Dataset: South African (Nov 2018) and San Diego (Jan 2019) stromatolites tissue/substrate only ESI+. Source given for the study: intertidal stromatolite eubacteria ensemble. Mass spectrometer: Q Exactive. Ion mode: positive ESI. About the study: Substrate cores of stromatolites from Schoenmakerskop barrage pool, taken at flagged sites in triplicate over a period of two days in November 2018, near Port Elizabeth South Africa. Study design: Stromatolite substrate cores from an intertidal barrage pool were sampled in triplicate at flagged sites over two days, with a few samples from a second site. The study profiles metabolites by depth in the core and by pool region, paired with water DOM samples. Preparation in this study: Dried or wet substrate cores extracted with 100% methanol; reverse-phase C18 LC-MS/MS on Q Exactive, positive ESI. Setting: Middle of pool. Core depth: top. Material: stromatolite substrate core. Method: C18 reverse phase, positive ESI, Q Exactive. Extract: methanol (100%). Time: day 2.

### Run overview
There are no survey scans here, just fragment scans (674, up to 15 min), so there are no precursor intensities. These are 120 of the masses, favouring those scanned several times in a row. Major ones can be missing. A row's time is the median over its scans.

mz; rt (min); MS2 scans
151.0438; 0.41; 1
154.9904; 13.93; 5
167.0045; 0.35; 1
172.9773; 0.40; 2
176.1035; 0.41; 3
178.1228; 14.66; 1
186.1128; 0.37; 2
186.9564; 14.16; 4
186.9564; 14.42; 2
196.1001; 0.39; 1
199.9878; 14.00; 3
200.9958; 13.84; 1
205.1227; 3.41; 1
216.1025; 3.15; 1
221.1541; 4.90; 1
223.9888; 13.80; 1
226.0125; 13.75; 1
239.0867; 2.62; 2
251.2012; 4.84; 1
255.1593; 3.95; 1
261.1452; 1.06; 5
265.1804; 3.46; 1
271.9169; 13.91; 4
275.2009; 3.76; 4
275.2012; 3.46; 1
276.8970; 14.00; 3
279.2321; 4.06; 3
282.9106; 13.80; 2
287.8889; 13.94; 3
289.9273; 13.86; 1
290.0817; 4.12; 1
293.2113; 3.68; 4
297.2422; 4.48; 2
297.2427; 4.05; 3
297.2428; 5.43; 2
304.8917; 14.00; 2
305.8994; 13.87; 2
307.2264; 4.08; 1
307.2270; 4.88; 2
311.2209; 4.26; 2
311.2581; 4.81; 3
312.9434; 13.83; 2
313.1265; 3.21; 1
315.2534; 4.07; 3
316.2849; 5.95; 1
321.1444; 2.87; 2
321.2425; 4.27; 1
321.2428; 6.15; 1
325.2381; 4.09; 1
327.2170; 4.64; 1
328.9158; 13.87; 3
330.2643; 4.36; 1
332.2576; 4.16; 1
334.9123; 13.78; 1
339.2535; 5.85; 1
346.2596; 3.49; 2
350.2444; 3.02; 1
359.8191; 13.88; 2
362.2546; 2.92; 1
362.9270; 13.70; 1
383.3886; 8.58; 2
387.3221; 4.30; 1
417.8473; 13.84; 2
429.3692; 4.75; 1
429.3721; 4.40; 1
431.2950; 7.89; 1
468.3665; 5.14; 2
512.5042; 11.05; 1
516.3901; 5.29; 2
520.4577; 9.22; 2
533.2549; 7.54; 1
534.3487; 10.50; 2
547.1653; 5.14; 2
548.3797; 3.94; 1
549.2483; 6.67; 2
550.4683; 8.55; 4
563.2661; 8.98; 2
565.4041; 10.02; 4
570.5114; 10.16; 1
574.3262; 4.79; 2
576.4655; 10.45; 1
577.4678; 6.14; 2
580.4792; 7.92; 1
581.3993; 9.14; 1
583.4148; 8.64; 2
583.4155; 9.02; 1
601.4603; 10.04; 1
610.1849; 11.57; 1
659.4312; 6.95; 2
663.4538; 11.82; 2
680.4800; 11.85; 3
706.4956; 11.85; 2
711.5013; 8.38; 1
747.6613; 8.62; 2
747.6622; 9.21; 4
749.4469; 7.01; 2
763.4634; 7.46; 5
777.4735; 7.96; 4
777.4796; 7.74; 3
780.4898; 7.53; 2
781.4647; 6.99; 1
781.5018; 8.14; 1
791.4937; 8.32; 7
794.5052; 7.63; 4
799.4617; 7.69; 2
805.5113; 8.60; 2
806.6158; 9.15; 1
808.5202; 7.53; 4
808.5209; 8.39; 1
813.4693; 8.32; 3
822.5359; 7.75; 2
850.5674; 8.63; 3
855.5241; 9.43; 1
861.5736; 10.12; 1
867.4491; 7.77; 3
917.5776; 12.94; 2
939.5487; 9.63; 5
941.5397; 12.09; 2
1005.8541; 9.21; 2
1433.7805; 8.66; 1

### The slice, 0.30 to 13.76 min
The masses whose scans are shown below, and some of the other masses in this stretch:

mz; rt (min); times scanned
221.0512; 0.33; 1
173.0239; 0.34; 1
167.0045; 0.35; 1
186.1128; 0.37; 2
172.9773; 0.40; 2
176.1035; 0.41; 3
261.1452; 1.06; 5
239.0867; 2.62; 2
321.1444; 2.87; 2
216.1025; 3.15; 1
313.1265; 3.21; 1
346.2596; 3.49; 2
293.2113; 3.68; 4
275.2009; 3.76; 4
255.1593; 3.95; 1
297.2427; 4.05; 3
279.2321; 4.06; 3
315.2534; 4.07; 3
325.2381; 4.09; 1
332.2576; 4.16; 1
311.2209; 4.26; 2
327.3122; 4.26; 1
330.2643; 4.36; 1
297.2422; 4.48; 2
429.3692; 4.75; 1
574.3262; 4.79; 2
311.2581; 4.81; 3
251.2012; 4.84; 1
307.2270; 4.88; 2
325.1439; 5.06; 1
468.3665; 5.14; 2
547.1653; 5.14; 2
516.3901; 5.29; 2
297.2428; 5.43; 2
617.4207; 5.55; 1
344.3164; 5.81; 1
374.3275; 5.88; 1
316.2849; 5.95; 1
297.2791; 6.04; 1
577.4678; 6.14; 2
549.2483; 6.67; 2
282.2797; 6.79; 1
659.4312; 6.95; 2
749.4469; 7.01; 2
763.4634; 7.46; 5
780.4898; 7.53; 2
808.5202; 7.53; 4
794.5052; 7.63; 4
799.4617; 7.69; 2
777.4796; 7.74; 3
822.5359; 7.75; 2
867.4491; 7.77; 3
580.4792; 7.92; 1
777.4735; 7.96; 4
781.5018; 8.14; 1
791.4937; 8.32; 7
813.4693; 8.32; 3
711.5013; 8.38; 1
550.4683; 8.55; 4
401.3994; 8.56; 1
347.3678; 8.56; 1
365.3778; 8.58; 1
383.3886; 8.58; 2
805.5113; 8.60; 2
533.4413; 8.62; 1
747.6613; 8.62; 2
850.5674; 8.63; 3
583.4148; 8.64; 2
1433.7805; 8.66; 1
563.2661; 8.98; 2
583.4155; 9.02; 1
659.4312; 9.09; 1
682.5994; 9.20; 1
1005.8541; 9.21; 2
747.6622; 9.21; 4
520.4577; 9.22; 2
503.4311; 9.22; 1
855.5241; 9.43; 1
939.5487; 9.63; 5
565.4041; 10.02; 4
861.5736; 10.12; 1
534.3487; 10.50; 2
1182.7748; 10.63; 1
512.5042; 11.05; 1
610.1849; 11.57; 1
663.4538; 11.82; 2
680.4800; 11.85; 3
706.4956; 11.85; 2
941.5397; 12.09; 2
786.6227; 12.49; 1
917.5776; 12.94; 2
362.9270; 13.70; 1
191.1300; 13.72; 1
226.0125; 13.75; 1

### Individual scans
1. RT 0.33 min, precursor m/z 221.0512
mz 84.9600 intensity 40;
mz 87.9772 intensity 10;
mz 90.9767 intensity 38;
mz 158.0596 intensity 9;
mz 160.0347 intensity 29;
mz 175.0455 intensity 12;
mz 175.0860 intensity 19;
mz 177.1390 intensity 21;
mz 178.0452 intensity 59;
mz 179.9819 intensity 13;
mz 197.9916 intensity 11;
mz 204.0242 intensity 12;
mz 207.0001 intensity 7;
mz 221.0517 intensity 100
Losses from the precursor: NH3 to 204.0242, HNCO to 178.0452, CH2O2 to 175.0455.

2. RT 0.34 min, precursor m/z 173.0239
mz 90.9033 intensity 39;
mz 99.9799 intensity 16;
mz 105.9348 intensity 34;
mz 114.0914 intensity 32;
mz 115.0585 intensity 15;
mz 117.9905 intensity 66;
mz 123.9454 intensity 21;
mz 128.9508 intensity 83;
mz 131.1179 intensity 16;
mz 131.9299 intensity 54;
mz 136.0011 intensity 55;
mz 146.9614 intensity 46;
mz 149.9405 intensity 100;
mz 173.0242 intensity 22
Reads as inorganic or metal-containing ion. Confidence 0.65.

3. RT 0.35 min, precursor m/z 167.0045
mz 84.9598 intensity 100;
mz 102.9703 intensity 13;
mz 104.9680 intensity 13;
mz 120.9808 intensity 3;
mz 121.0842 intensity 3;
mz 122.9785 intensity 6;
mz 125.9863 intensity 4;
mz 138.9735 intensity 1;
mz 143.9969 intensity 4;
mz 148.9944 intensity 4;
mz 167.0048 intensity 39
Reads as inorganic or metal-containing ion. Confidence 0.80.

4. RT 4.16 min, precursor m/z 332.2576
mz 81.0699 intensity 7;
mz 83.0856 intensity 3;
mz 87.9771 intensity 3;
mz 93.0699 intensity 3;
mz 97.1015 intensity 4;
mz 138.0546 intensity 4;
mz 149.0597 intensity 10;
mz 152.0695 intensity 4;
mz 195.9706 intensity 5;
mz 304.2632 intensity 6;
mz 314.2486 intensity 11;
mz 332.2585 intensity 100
Tentative composition C21H34NO2+. Confidence 0.71.
Peak assignments: 332.2585: precursor; 314.2486: C21H32NO+; 304.2632: C20H34NO+; 149.0597: C9H9O2+; 138.0546: C7H8NO2+; 97.1015: C7H13+; 93.0699: C7H9+; 83.0856: C6H11+; 81.0699: C6H9+

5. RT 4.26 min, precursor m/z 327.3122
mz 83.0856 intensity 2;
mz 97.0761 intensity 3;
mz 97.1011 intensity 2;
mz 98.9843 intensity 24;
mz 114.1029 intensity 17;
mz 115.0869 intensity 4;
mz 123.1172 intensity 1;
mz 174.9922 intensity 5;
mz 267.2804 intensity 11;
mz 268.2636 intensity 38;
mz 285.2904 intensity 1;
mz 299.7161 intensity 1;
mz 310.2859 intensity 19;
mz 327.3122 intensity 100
C18H39N4O+; most likely C18H38N4O as [M+H]+. No structure assigned. Confidence 0.98.
Possible structures for C18H38N4O [M+H]+ (probability): N-[4-(diaminomethylideneamino)butyl]tridecanamide, CCCCCCCCCCCCC(=O)NCCCCNC(=N)N (in silico), p=11%; something else, p=89%
Peak assignments: 327.3122: precursor; 310.2859: C18H36N3O+; 268.2636: C17H34NO+; 267.2804: C17H35N2+; 115.0869: C5H11N2O+; 114.1029: C5H12N3+; 97.1011: C7H13+; 97.0761: C5H9N2+; 83.0856: C6H11+

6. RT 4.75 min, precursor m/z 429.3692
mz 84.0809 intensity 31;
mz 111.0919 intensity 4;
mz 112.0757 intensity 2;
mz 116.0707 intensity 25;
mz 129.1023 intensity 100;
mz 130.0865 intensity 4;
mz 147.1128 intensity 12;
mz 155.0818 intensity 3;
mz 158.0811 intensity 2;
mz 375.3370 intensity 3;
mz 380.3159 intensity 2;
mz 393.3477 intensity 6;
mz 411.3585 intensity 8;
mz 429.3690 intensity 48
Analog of 3-hydroxylauroyl lysine (CCCCCCCCCC(O)CC(=O)NC(CCCCN)C(=O)O); mass difference +84.0939, +C6H12. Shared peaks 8, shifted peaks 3. Likely C24H48N2O4, observed as [M+H]+. Likely change: C6H12 more (longer chain). The link is tentative.
Peak assignments: 429.3690: precursor; 411.3585: C24H47N2O3+; 393.3477: C24H45N2O2+; 375.3370: C24H43N2O+; 155.0818: C7H11N2O2+; 147.1128: C6H15N2O2+; 130.0865: C6H12NO2+; 129.1023: C6H13N2O+; 112.0757: C6H10NO+; 111.0919: C6H11N2+; 84.0809: C5H10N+

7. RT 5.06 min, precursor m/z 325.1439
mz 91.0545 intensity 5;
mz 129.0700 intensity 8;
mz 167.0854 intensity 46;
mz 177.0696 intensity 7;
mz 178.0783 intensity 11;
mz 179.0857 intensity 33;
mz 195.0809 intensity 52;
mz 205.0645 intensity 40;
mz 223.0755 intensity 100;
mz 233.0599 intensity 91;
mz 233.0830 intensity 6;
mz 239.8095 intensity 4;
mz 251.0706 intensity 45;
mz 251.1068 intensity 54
The ion is C20H21O4+. Confidence 0.99.
Peak assignments: 251.1068: C17H15O2+; 251.0706: C16H11O3+; 223.0755: C15H11O2+; 205.0645: C15H9O+; 195.0809: C14H11O+; 179.0857: C14H11+; 178.0783: C14H10+•; 177.0696: C14H9+; 167.0854: C13H11+; 129.0700: C10H9+; 91.0545: C7H7+

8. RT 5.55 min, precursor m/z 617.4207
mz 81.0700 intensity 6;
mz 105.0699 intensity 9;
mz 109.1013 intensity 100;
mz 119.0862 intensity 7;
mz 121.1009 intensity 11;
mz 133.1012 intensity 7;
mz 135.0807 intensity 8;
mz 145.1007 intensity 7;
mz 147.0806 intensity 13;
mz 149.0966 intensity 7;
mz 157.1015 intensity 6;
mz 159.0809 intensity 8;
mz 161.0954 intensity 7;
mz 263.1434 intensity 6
The ion is C40H57O5+. Confidence 0.99. Likely class: Prenol lipids.
Peak assignments: 263.1434: C19H19O+; 161.0954: C11H13O+; 159.0809: C11H11O+; 157.1015: C12H13+; 149.0966: C10H13O+; 147.0806: C10H11O+; 145.1007: C11H13+; 135.0807: C9H11O+; 133.1012: C10H13+; 121.1009: C9H13+; 119.0862: C9H11+; 109.1013: C8H13+; 105.0699: C8H9+; 81.0700: C6H9+

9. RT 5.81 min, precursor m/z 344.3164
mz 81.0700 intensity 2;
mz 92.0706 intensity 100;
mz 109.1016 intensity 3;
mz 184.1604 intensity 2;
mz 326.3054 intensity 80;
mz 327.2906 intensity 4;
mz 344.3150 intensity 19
C20H42NO3+; most likely C20H41NO3 as [M+H]+. No structure assigned. Confidence 0.98.
Peak assignments: 344.3150: precursor; 326.3054: C20H40NO2+; 92.0706: C3H10NO2+

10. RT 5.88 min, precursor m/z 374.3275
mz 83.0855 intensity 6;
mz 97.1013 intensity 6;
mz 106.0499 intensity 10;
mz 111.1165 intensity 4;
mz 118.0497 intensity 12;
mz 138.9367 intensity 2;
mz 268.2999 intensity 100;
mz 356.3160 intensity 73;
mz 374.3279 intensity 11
C21H44NO4+; most likely C21H43NO4 as [M+H]+. No structure assigned. Confidence 0.99.
Peak assignments: 374.3279: precursor; 356.3160: C21H42NO3+; 268.2999: C18H38N+; 118.0497: C4H8NO3+; 111.1165: C8H15+; 106.0499: C3H8NO3+; 97.1013: C7H13+; 83.0855: C6H11+

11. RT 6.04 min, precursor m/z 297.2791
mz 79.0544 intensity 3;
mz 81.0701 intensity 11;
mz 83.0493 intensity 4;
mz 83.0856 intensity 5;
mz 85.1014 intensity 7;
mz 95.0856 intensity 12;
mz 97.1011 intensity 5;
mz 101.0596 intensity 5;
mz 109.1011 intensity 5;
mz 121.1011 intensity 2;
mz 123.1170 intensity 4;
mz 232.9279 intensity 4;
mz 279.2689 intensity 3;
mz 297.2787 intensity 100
The ion is C19H37O2+. Confidence 1.00.
Peak assignments: 297.2787: precursor; 279.2689: C19H35O+; 123.1170: C9H15+; 121.1011: C9H13+; 109.1011: C8H13+; 101.0596: C5H9O2+; 97.1011: C7H13+; 95.0856: C7H11+; 85.1014: C6H13+; 83.0856: C6H11+; 83.0493: C5H7O+; 81.0701: C6H9+; 79.0544: C6H7+

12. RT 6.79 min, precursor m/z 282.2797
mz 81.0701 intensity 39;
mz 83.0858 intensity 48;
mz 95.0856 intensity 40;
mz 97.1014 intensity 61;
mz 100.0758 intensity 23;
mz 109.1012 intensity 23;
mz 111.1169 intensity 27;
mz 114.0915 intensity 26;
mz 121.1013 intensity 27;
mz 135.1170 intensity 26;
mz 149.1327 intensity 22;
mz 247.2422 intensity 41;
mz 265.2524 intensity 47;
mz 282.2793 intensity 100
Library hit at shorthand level: FA 18:1 amide | C18H35NO | [M+H]+. (fatty acid amide).
Peak assignments: 282.2793: precursor; 265.2524: C18H33O+; 247.2422: C18H31+; 149.1327: C11H17+; 135.1170: C10H15+; 121.1013: C9H13+; 114.0915: C6H12NO+; 111.1169: C8H15+; 109.1012: C8H13+; 100.0758: C5H10NO+; 97.1014: C7H13+; 95.0856: C7H11+; 83.0858: C6H11+; 81.0701: C6H9+

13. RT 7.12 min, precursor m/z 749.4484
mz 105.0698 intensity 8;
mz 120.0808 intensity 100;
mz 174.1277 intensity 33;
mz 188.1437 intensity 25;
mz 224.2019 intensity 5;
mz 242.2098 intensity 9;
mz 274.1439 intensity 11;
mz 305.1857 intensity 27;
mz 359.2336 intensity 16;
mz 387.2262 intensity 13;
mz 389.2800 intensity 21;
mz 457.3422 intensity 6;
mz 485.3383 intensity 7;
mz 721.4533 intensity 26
C42H61N4O8+; most likely C42H60N4O8 as [M+H]+. No structure assigned. Confidence 0.94. Likely class: Peptidomimetics.
Peak assignments: 721.4533: C41H61N4O7+; 485.3383: C29H45N2O4+; 457.3422: C28H45N2O3+; 389.2800: C23H37N2O3+; 387.2262: C19H33NO7+•; 359.2336: C21H31N2O3+; 305.1857: C17H25N2O3+; 274.1439: C16H20NO3+; 224.2019: C14H26NO+; 188.1437: C13H18N+; 174.1277: C12H16N+; 120.0808: C8H10N+; 105.0698: C8H9+

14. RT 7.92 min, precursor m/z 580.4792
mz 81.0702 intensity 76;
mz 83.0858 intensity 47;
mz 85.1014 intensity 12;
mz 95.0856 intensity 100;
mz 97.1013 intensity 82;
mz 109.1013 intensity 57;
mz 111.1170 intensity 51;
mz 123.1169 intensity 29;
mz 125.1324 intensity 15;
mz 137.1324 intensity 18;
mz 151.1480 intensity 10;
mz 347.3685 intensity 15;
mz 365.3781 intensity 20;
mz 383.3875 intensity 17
C31H66NO8+; most likely C31H62O8 as [M+NH4]+. No structure assigned. Confidence 0.95.
Possible structures for C31H62O8 [M+NH4]+ (probability): CC(O)CCCCCCCCCCCCCCCCCCCCC(O)CCOC1OC(CO)C(O)C(O)C1O (in silico), p=12%; something else, p=88%
Peak assignments: 383.3875: C25H51O2+; 151.1480: C11H19+; 137.1324: C10H17+; 125.1324: C9H17+; 123.1169: C9H15+; 111.1170: C8H15+; 109.1013: C8H13+; 97.1013: C7H13+; 95.0856: C7H11+; 85.1014: C6H13+; 83.0858: C6H11+; 81.0702: C6H9+

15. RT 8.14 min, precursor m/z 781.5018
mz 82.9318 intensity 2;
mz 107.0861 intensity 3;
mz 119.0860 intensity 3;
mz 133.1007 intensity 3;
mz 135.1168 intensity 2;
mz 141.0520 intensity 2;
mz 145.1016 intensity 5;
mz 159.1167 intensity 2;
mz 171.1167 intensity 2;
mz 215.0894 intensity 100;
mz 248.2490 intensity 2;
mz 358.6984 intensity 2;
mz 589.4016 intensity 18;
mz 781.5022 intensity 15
C48H70NaO7+; most likely C48H70O7 as [M+Na]+. No structure assigned. Confidence 0.99. Likely class: Prenol lipids.
Possible structures for C48H70O7 [M+Na]+ (probability): Myxol 2'-(2,4-di-O-methyl-fucoside), COC1C(C)OC(OC(C=CC(C)=CC=CC(C)=CC=CC(C)=CC=CC=C(C)C=CC=C(C)C=CC2=C(C)CC(O)CC2(C)C)C(C)(C)O)C(OC)C1O, p=43%; something else, p=57%
Peak assignments: 781.5022: precursor; 589.4016: C40H54NaO2+; 215.0894: C8H16NaO5+; 145.1016: C11H13+

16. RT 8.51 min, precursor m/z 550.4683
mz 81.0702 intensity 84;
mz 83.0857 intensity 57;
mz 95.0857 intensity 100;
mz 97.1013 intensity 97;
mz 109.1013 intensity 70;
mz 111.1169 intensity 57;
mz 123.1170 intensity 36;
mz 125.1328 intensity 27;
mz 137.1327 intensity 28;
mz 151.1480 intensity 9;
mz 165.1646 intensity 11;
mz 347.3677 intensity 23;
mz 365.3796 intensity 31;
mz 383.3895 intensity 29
C30H64NO7+; most likely C30H60O7 as [M+NH4]+. No structure assigned. Confidence 0.97. Likely class: Fatty Acyls.
Peak assignments: 383.3895: C25H51O2+; 165.1646: C12H21+; 151.1480: C11H19+; 137.1327: C10H17+; 125.1328: C9H17+; 123.1170: C9H15+; 111.1169: C8H15+; 109.1013: C8H13+; 97.1013: C7H13+; 95.0857: C7H11+; 83.0857: C6H11+; 81.0702: C6H9+

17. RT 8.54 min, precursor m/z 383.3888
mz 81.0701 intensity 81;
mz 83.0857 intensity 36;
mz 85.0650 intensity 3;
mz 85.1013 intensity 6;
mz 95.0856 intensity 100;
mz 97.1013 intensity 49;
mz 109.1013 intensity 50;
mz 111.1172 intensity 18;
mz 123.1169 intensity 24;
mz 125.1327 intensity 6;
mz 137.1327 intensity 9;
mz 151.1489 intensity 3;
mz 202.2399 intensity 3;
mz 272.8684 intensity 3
The ion is C25H51O2+. Confidence 0.99.
Peak assignments: 137.1327: C10H17+; 125.1327: C9H17+; 123.1169: C9H15+; 111.1172: C8H15+; 109.1013: C8H13+; 97.1013: C7H13+; 95.0856: C7H11+; 85.1013: C6H13+; 83.0857: C6H11+; 81.0701: C6H9+

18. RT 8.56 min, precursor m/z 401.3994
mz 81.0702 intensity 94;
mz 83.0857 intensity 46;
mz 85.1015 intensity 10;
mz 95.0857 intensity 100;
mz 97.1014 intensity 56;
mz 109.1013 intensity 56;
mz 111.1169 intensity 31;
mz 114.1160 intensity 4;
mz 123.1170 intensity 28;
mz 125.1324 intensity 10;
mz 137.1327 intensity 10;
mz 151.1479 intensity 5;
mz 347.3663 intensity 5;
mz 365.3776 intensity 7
C25H53O3+; most likely C25H52O3 as [M+H]+. No structure assigned. Confidence 0.98. Likely class: Fatty Acyls.
Peak assignments: 365.3776: C25H49O+; 347.3663: C25H47+; 151.1479: C11H19+; 137.1327: C10H17+; 125.1324: C9H17+; 123.1170: C9H15+; 111.1169: C8H15+; 109.1013: C8H13+; 97.1014: C7H13+; 95.0857: C7H11+; 85.1015: C6H13+; 83.0857: C6H11+; 81.0702: C6H9+

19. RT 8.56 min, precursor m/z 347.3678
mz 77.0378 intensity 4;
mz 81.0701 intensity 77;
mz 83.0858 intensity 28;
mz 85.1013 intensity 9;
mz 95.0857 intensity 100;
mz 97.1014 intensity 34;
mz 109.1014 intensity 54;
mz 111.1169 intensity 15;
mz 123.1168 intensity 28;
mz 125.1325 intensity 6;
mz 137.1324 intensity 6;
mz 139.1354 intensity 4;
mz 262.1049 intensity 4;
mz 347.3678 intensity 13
Tentative composition C25H47+. Confidence 0.72.
Peak assignments: 347.3678: precursor; 137.1324: C10H17+; 125.1325: C9H17+; 123.1168: C9H15+; 111.1169: C8H15+; 109.1014: C8H13+; 97.1014: C7H13+; 95.0857: C7H11+; 85.1013: C6H13+; 83.0858: C6H11+; 81.0701: C6H9+

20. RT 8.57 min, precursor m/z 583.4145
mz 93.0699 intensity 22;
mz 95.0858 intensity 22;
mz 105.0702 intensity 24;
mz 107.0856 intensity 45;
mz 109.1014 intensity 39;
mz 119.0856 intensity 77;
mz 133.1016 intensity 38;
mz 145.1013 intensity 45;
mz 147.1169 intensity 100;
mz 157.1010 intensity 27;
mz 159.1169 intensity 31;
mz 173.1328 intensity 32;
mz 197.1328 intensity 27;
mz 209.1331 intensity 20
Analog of Astaxanthin (CC(C=CC=C(C)C=CC1C(C)C(=O)C(=O)CC1(C)C)=CC=CC=C(C)C=CC=C(C)C=CC1C(C)C(=O)C(=O)CC1(C)C); mass difference -13.9793, +H2 -O. 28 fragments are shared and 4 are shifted. Likely C40H54O3, observed as [M+H]+. Suggests a carbonyl reduced to CH2. The formula is firmer than the structure.
Peak assignments: 209.1331: C16H17+; 197.1328: C15H17+; 173.1328: C13H17+; 159.1169: C12H15+; 157.1010: C12H13+; 147.1169: C11H15+; 145.1013: C11H13+; 133.1016: C10H13+; 119.0856: C9H11+; 109.1014: C8H13+; 107.0856: C8H11+; 105.0702: C8H9+; 95.0858: C7H11+; 93.0699: C7H9+

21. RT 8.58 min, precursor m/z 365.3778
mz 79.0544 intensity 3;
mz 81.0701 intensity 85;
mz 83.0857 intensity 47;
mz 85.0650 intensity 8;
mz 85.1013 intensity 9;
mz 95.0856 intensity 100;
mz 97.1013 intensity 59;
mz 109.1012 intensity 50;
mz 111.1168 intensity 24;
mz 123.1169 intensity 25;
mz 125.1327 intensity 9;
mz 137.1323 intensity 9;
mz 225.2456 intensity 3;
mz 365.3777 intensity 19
Appears at about the same time as scan 18, and the two masses fit one molecule, C25H52O3, as [M+H]+ there and [M+H-2H2O]+ here. The ion is then C25H49O+.
Peak assignments: 365.3777: precursor; 137.1323: C10H17+; 125.1327: C9H17+; 123.1169: C9H15+; 111.1168: C8H15+; 109.1012: C8H13+; 97.1013: C7H13+; 95.0856: C7H11+; 85.1013: C6H13+; 85.0650: C5H9O+; 83.0857: C6H11+; 81.0701: C6H9+

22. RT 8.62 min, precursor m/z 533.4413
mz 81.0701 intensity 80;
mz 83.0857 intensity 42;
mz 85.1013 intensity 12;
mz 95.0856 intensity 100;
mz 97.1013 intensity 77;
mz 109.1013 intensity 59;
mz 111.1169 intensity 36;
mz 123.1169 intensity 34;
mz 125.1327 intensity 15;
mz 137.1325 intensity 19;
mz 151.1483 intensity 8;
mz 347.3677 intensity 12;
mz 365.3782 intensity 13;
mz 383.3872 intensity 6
Appears at about the same time as scan 16, and the two masses fit one molecule, C30H60O7, as [M+NH4]+ there and [M+H]+ here. The ion is then C30H61O7+.
Peak assignments: 383.3872: C25H51O2+; 365.3782: C25H49O+; 151.1483: C11H19+; 137.1325: C10H17+; 125.1327: C9H17+; 123.1169: C9H15+; 111.1169: C8H15+; 109.1013: C8H13+; 97.1013: C7H13+; 95.0856: C7H11+; 85.1013: C6H13+; 83.0857: C6H11+; 81.0701: C6H9+

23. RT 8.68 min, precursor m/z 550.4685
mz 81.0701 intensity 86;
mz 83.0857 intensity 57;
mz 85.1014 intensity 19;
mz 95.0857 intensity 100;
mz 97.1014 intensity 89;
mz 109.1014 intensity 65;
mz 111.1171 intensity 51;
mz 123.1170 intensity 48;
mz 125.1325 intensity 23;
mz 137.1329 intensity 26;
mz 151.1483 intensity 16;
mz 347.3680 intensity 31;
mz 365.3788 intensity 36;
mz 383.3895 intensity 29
C30H64NO7+; most likely C30H60O7 as [M+NH4]+. No structure assigned. Confidence 0.97. Likely class: Fatty Acyls.
Peak assignments: 383.3895: C25H51O2+; 151.1483: C11H19+; 137.1329: C10H17+; 125.1325: C9H17+; 123.1170: C9H15+; 111.1171: C8H15+; 109.1014: C8H13+; 97.1014: C7H13+; 95.0857: C7H11+; 85.1014: C6H13+; 83.0857: C6H11+; 81.0701: C6H9+

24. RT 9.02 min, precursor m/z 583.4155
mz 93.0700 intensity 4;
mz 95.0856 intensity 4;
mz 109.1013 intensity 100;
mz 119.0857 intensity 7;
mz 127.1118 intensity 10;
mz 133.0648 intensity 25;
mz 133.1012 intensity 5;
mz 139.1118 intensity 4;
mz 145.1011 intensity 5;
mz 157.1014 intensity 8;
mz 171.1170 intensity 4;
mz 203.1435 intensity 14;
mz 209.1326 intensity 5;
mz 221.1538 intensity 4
The ion is C40H55O3+. Confidence 1.00. Likely class: Prenol lipids.
Peak assignments: 221.1538: C14H21O2+; 209.1326: C16H17+; 203.1435: C14H19O+; 171.1170: C13H15+; 157.1014: C12H13+; 145.1011: C11H13+; 139.1118: C9H15O+; 133.1012: C10H13+; 133.0648: C9H9O+; 127.1118: C8H15O+; 119.0857: C9H11+; 109.1013: C8H13+; 95.0856: C7H11+; 93.0700: C7H9+

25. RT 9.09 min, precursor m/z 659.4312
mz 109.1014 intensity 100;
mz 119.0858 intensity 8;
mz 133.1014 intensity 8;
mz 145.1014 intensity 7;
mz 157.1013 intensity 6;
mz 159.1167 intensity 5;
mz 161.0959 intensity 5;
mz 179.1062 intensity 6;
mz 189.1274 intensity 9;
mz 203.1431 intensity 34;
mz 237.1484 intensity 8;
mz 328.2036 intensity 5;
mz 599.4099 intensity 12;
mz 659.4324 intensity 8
C42H59O6+; most likely C42H58O6 as [M+H]+. No structure assigned. Confidence 0.95. Likely class: Prenol lipids.
Possible structures for C42H58O6 [M+H]+ (probability): Fucoxanthin, CC(=O)OC1CC(C)(C)C(=C=CC(C)=CC=CC(C)=CC=CC=C(C)C=CC=C(C)C(=O)CC23OC2(C)CC(O)CC3(C)C)C(C)(O)C1, p=8%; CC(=O)OC1CC(O)C(=C=C(C)C(C)=CC=CC(C)=CC=CC=C(C)C=CC=C(C)C(=O)CC23OC2(C)CC(O)CC3(C)C)C(C)(C)C1, p=4%; something else, p=88%
Peak assignments: 659.4324: precursor; 599.4099: C40H55O4+; 237.1484: C14H21O3+; 203.1431: C14H19O+; 189.1274: C13H17O+; 179.1062: C11H15O2+; 161.0959: C11H13O+; 159.1167: C12H15+; 157.1013: C12H13+; 145.1014: C11H13+; 133.1014: C10H13+; 119.0858: C9H11+; 109.1014: C8H13+

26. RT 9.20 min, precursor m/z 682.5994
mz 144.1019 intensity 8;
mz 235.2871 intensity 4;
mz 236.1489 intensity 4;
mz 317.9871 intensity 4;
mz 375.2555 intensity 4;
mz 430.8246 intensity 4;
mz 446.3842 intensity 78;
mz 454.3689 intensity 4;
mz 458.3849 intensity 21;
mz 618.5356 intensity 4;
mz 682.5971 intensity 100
Candidate ion formulas, none certain: C41H80NO6+ 0.66. Under C41H80NO6+: peaks explained: 458.3849 C26H52NO5+, 446.3842 C25H52NO5+, 236.1489 C10H22NO5+.

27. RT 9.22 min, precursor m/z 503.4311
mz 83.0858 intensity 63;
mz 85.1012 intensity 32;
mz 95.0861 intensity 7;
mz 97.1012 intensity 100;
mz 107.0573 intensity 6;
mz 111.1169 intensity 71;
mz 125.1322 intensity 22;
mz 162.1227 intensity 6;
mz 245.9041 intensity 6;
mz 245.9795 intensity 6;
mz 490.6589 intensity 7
The ion is C29H59O6+. Another ion of the same compound would help confirm this. Confidence 0.92.
Peak assignments: 125.1322: C9H17+; 111.1169: C8H15+; 97.1012: C7H13+; 95.0861: C7H11+; 85.1012: C6H13+; 83.0858: C6H11+

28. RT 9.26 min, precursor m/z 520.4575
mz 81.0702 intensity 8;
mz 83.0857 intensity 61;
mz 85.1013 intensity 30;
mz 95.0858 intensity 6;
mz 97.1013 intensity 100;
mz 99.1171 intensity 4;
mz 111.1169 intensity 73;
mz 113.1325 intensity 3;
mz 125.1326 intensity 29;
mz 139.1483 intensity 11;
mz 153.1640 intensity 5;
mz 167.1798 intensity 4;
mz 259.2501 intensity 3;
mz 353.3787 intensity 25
C29H62NO6+; most likely C29H58O6 as [M+NH4]+. No structure assigned. Confidence 0.94.
Peak assignments: 353.3787: C24H49O+; 167.1798: C12H23+; 153.1640: C11H21+; 139.1483: C10H19+; 125.1326: C9H17+; 111.1169: C8H15+; 97.1013: C7H13+; 95.0858: C7H11+; 85.1013: C6H13+; 83.0857: C6H11+; 81.0702: C6H9+

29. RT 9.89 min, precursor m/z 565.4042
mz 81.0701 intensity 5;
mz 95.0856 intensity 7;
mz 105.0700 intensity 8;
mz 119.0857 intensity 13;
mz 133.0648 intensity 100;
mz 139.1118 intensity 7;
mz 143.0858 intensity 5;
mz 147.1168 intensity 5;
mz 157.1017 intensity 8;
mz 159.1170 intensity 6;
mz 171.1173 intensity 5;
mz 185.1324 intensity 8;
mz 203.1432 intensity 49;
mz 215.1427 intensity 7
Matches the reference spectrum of Canthaxanthin (Euglenanone). Formula C40H52O2, ion [M+H]+, structure C(C=CC=C(C)C=CC=C(C)C=CC1=C(C)C(=O)CCC1(C)C)=C(C)C=CC=C(C)C=CC1=C(C)C(=O)CCC1(C)C. Belongs to Lipids and lipid-like molecules / Prenol lipids.
Peak assignments: 215.1427: C15H19O+; 203.1432: C14H19O+; 185.1324: C14H17+; 171.1173: C13H15+; 159.1170: C12H15+; 157.1017: C12H13+; 147.1168: C11H15+; 143.0858: C11H11+; 139.1118: C9H15O+; 133.0648: C9H9O+; 119.0857: C9H11+; 105.0700: C8H9+; 95.0856: C7H11+; 81.0701: C6H9+

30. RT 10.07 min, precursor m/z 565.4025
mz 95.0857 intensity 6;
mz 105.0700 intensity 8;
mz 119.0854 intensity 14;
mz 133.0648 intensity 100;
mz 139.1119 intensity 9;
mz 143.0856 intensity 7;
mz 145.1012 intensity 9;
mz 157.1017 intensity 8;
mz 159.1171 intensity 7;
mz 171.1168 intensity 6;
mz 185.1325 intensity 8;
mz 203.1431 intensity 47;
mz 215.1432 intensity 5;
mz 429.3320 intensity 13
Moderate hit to Canthaxanthin (Euglenanone), C(=CC=C(C)C=CC=C(C)C=CC1=C(C)C(=O)CCC1(C)C)C=C(C)C=CC=C(C)C=CC1=C(C)C(=O)CCC1(C)C; C40H52O2 as [M+H]+. The formula is firmer than the structure. (Lipids and lipid-like molecules / Prenol lipids).
Peak assignments: 215.1432: C15H19O+; 203.1431: C14H19O+; 185.1325: C14H17+; 171.1168: C13H15+; 159.1171: C12H15+; 157.1017: C12H13+; 145.1012: C11H13+; 143.0856: C11H11+; 139.1119: C9H15O+; 133.0648: C9H9O+; 119.0854: C9H11+; 105.0700: C8H9+; 95.0857: C7H11+

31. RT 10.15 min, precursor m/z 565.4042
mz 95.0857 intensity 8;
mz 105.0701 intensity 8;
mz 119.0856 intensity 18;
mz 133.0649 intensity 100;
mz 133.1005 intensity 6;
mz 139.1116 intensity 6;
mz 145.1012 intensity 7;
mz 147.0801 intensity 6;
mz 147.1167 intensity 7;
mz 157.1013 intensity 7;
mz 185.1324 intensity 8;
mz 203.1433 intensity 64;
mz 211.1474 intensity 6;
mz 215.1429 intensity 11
Putatively Canthaxanthin (Euglenanone) (C40H52O2, [M+H]+): CC(C=CC=C(C)C=CC1=C(C)C(=O)CCC1(C)C)=CC=CC=C(C)C=CC=C(C)C=CC1=C(C)C(=O)CCC1(C)C. (Prenol lipids).
Peak assignments: 215.1429: C15H19O+; 211.1474: C16H19+; 203.1433: C14H19O+; 185.1324: C14H17+; 157.1013: C12H13+; 147.1167: C11H15+; 147.0801: C10H11O+; 145.1012: C11H13+; 139.1116: C9H15O+; 133.1005: C10H13+; 133.0649: C9H9O+; 119.0856: C9H11+; 105.0701: C8H9+; 95.0857: C7H11+

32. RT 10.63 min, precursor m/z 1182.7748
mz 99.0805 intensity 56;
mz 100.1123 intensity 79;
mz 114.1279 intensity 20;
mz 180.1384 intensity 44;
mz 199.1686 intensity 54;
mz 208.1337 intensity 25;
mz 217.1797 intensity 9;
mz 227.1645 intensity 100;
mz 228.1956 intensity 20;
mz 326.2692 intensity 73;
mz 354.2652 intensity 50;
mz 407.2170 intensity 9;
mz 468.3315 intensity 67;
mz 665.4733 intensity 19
Fragments with one fitting formula: 114.1279 C7H16N+, 100.1123 C6H14N+, 99.0805 C6H11O+.

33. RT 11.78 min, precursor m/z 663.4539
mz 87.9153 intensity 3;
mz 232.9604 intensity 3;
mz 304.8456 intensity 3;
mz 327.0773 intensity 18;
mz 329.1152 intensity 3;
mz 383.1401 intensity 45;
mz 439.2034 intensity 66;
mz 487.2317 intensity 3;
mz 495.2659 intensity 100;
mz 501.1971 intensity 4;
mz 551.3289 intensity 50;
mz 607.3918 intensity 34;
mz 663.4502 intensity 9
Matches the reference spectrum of Tris(2,4-di-tert-butylphenyl)phosphate. Formula C42H63O4P, ion [M+H]+, structure CC(C)(C)c1ccc(OP(=O)(Oc2ccc(C(C)(C)C)cc2C(C)(C)C)Oc2ccc(C(C)(C)C)cc2C(C)(C)C)c(C(C)(C)C)c1. Class: Organic acids and derivatives / Organic phosphoric acids and derivatives.
Peak assignments: 663.4502: precursor; 607.3918: C38H56O4P+; 551.3289: C34H48O4P+; 495.2659: C30H40O4P+; 439.2034: C26H32O4P+; 383.1401: C22H24O4P+

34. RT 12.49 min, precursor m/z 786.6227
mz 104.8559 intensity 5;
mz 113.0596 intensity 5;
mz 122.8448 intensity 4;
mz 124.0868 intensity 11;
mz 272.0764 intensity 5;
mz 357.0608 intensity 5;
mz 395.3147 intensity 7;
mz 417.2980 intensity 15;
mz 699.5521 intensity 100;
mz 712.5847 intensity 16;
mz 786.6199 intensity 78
Fragments with one fitting formula: 124.0868 C6H10N3+, 113.0596 C6H9O2+.

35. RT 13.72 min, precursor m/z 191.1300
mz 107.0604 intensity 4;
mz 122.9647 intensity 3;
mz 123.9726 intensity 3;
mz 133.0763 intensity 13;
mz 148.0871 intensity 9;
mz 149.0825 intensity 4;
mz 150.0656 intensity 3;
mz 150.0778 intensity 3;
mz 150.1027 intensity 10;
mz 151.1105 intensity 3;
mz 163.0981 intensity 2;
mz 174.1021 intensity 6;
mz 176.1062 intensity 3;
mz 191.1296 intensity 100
The ion is C10H15N4+. Confidence 0.92.
Peak assignments: 191.1296: precursor; 176.1062: C9H12N4+•; 174.1021: C10H12N3+; 163.0981: C8H11N4+; 151.1105: C8H13N3+•; 150.1027: C8H12N3+; 149.0825: C7H9N4+; 148.0871: C8H10N3+; 133.0763: C8H9N2+; 107.0604: C6H7N2+

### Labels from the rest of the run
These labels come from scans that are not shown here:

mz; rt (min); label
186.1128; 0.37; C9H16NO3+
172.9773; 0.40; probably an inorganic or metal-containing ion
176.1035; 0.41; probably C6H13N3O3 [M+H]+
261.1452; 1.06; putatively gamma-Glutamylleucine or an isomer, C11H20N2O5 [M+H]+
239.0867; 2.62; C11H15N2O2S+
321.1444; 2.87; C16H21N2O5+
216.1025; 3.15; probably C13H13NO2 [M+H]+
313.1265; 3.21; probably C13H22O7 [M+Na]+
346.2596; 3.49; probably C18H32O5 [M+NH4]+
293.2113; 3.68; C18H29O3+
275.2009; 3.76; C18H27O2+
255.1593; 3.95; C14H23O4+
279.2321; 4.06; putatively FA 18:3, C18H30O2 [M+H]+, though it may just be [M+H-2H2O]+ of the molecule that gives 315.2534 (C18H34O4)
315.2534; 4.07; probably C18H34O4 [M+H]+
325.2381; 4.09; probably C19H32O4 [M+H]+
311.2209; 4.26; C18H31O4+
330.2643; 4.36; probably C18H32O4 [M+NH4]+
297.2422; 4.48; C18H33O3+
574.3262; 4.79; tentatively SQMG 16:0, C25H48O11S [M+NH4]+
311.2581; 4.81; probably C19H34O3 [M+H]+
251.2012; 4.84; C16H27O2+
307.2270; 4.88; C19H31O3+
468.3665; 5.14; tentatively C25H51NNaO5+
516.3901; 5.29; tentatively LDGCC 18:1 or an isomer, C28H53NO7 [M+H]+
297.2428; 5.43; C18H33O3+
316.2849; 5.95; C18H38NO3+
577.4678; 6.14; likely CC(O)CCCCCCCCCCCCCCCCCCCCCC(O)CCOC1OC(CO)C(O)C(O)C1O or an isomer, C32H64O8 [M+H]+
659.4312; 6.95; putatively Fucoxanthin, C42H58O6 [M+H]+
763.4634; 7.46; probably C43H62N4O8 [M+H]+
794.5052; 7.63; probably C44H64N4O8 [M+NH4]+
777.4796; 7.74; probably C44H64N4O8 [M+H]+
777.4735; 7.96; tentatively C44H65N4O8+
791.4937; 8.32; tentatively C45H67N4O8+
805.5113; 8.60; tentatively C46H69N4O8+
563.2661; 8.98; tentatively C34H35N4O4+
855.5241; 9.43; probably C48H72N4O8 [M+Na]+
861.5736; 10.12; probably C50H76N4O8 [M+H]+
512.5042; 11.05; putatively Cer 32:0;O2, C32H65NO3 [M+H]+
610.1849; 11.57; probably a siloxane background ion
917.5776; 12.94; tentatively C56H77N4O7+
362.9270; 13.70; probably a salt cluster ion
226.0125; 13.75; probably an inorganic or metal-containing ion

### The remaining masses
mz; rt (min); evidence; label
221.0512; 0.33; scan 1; not assigned
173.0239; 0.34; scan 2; probably an inorganic or metal-containing ion
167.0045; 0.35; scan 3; probably an inorganic or metal-containing ion
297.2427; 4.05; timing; probably [M+H-H2O]+ of the molecule that gives 315.2534 (C18H34O4)
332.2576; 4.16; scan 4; tentatively C21H34NO2+
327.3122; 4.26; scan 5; probably C18H38N4O [M+H]+
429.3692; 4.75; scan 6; probably C24H48N2O4 [M+H]+
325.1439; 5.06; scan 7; C20H21O4+
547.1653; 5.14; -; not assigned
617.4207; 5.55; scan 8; C40H57O5+
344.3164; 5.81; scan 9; probably C20H41NO3 [M+H]+
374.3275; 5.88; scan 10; probably C21H43NO4 [M+H]+
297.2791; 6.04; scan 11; C19H37O2+
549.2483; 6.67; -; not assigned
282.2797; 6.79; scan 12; putatively FA 18:1 amide, C18H35NO [M+H]+, usually a lab contaminant
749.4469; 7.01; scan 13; probably C42H60N4O8 [M+H]+
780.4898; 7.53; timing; probably [M+NH4]+ of the molecule that gives 763.4634 (C43H62N4O8)
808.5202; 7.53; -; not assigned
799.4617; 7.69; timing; probably [M+Na]+ of the molecule that gives 777.4796 (C44H64N4O8)
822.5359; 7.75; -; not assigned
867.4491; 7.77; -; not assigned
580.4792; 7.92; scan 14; probably C31H62O8 [M+NH4]+
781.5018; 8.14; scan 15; probably C48H70O7 [M+Na]+
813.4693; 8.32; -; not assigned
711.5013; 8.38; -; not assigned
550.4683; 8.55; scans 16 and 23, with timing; probably [M+NH4]+ of the molecule that gives 533.4413 (C30H60O7)
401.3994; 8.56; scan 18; probably C25H52O3 [M+H]+
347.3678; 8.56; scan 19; tentatively C25H47+
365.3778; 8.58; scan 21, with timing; probably [M+H-2H2O]+ of the molecule that gives 401.3994 (C25H52O3)
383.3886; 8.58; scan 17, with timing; probably [M+H-H2O]+ of the molecule that gives 401.3994 (C25H52O3)
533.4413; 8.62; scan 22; probably C30H60O7 [M+H]+
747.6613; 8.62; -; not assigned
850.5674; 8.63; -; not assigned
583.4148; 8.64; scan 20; probably C40H54O3 [M+H]+
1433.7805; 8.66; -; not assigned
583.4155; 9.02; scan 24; C40H55O3+
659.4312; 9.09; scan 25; probably C42H58O6 [M+H]+
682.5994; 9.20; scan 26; not assigned
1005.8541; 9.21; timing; probably [2M+H]+ of the molecule that gives 520.4577 (C29H58O6)
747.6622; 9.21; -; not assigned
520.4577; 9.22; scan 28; probably C29H58O6 [M+NH4]+
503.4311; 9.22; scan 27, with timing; probably [M+H]+ of the molecule that gives 520.4577 (C29H58O6)
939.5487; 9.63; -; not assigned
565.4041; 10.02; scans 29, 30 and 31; putatively Canthaxanthin (Euglenanone), C40H52O2 [M+H]+
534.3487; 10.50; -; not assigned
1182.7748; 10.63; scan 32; not assigned
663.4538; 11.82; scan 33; putatively Tris(2,4-di-tert-butylphenyl)phosphate, C42H63O4P [M+H]+, usually a lab contaminant
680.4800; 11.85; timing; probably [M+NH4]+ of the molecule that gives 663.4538 (putatively Tris(2,4-di-tert-butylphenyl)phosphate), usually a lab contaminant
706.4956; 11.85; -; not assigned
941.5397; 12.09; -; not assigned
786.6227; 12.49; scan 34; not assigned
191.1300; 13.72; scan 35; C10H15N4+

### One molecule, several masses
- At 4.07 min, 2 masses probably come from one molecule, C18H34O4: 315.2534 [M+H]+ and 297.2427 [M+H-H2O]+.
- At 7.46 min, 2 masses probably come from one molecule, C43H62N4O8: 763.4634 [M+H]+ and 780.4898 [M+NH4]+.
- At 7.74 min, 2 masses probably come from one molecule, C44H64N4O8: 777.4796 [M+H]+ and 799.4617 [M+Na]+.
- At 8.56 min, 3 masses probably come from one molecule, C25H52O3: 401.3994 [M+H]+, 383.3886 [M+H-H2O]+ and 365.3778 [M+H-2H2O]+.
- At 8.62 min, 2 masses probably come from one molecule, C30H60O7: 533.4413 [M+H]+ and 550.4683 [M+NH4]+.
- At 9.22 min, 3 masses probably come from one molecule, C29H58O6: 520.4577 [M+NH4]+, 503.4311 [M+H]+ and 1005.8541 [2M+H]+.
- At 11.82 min, 2 masses probably come from one molecule, putatively Tris(2,4-di-tert-butylphenyl)phosphate (C42H63O4P), usually a lab contaminant: 663.4538 [M+H]+ and 680.4800 [M+NH4]+.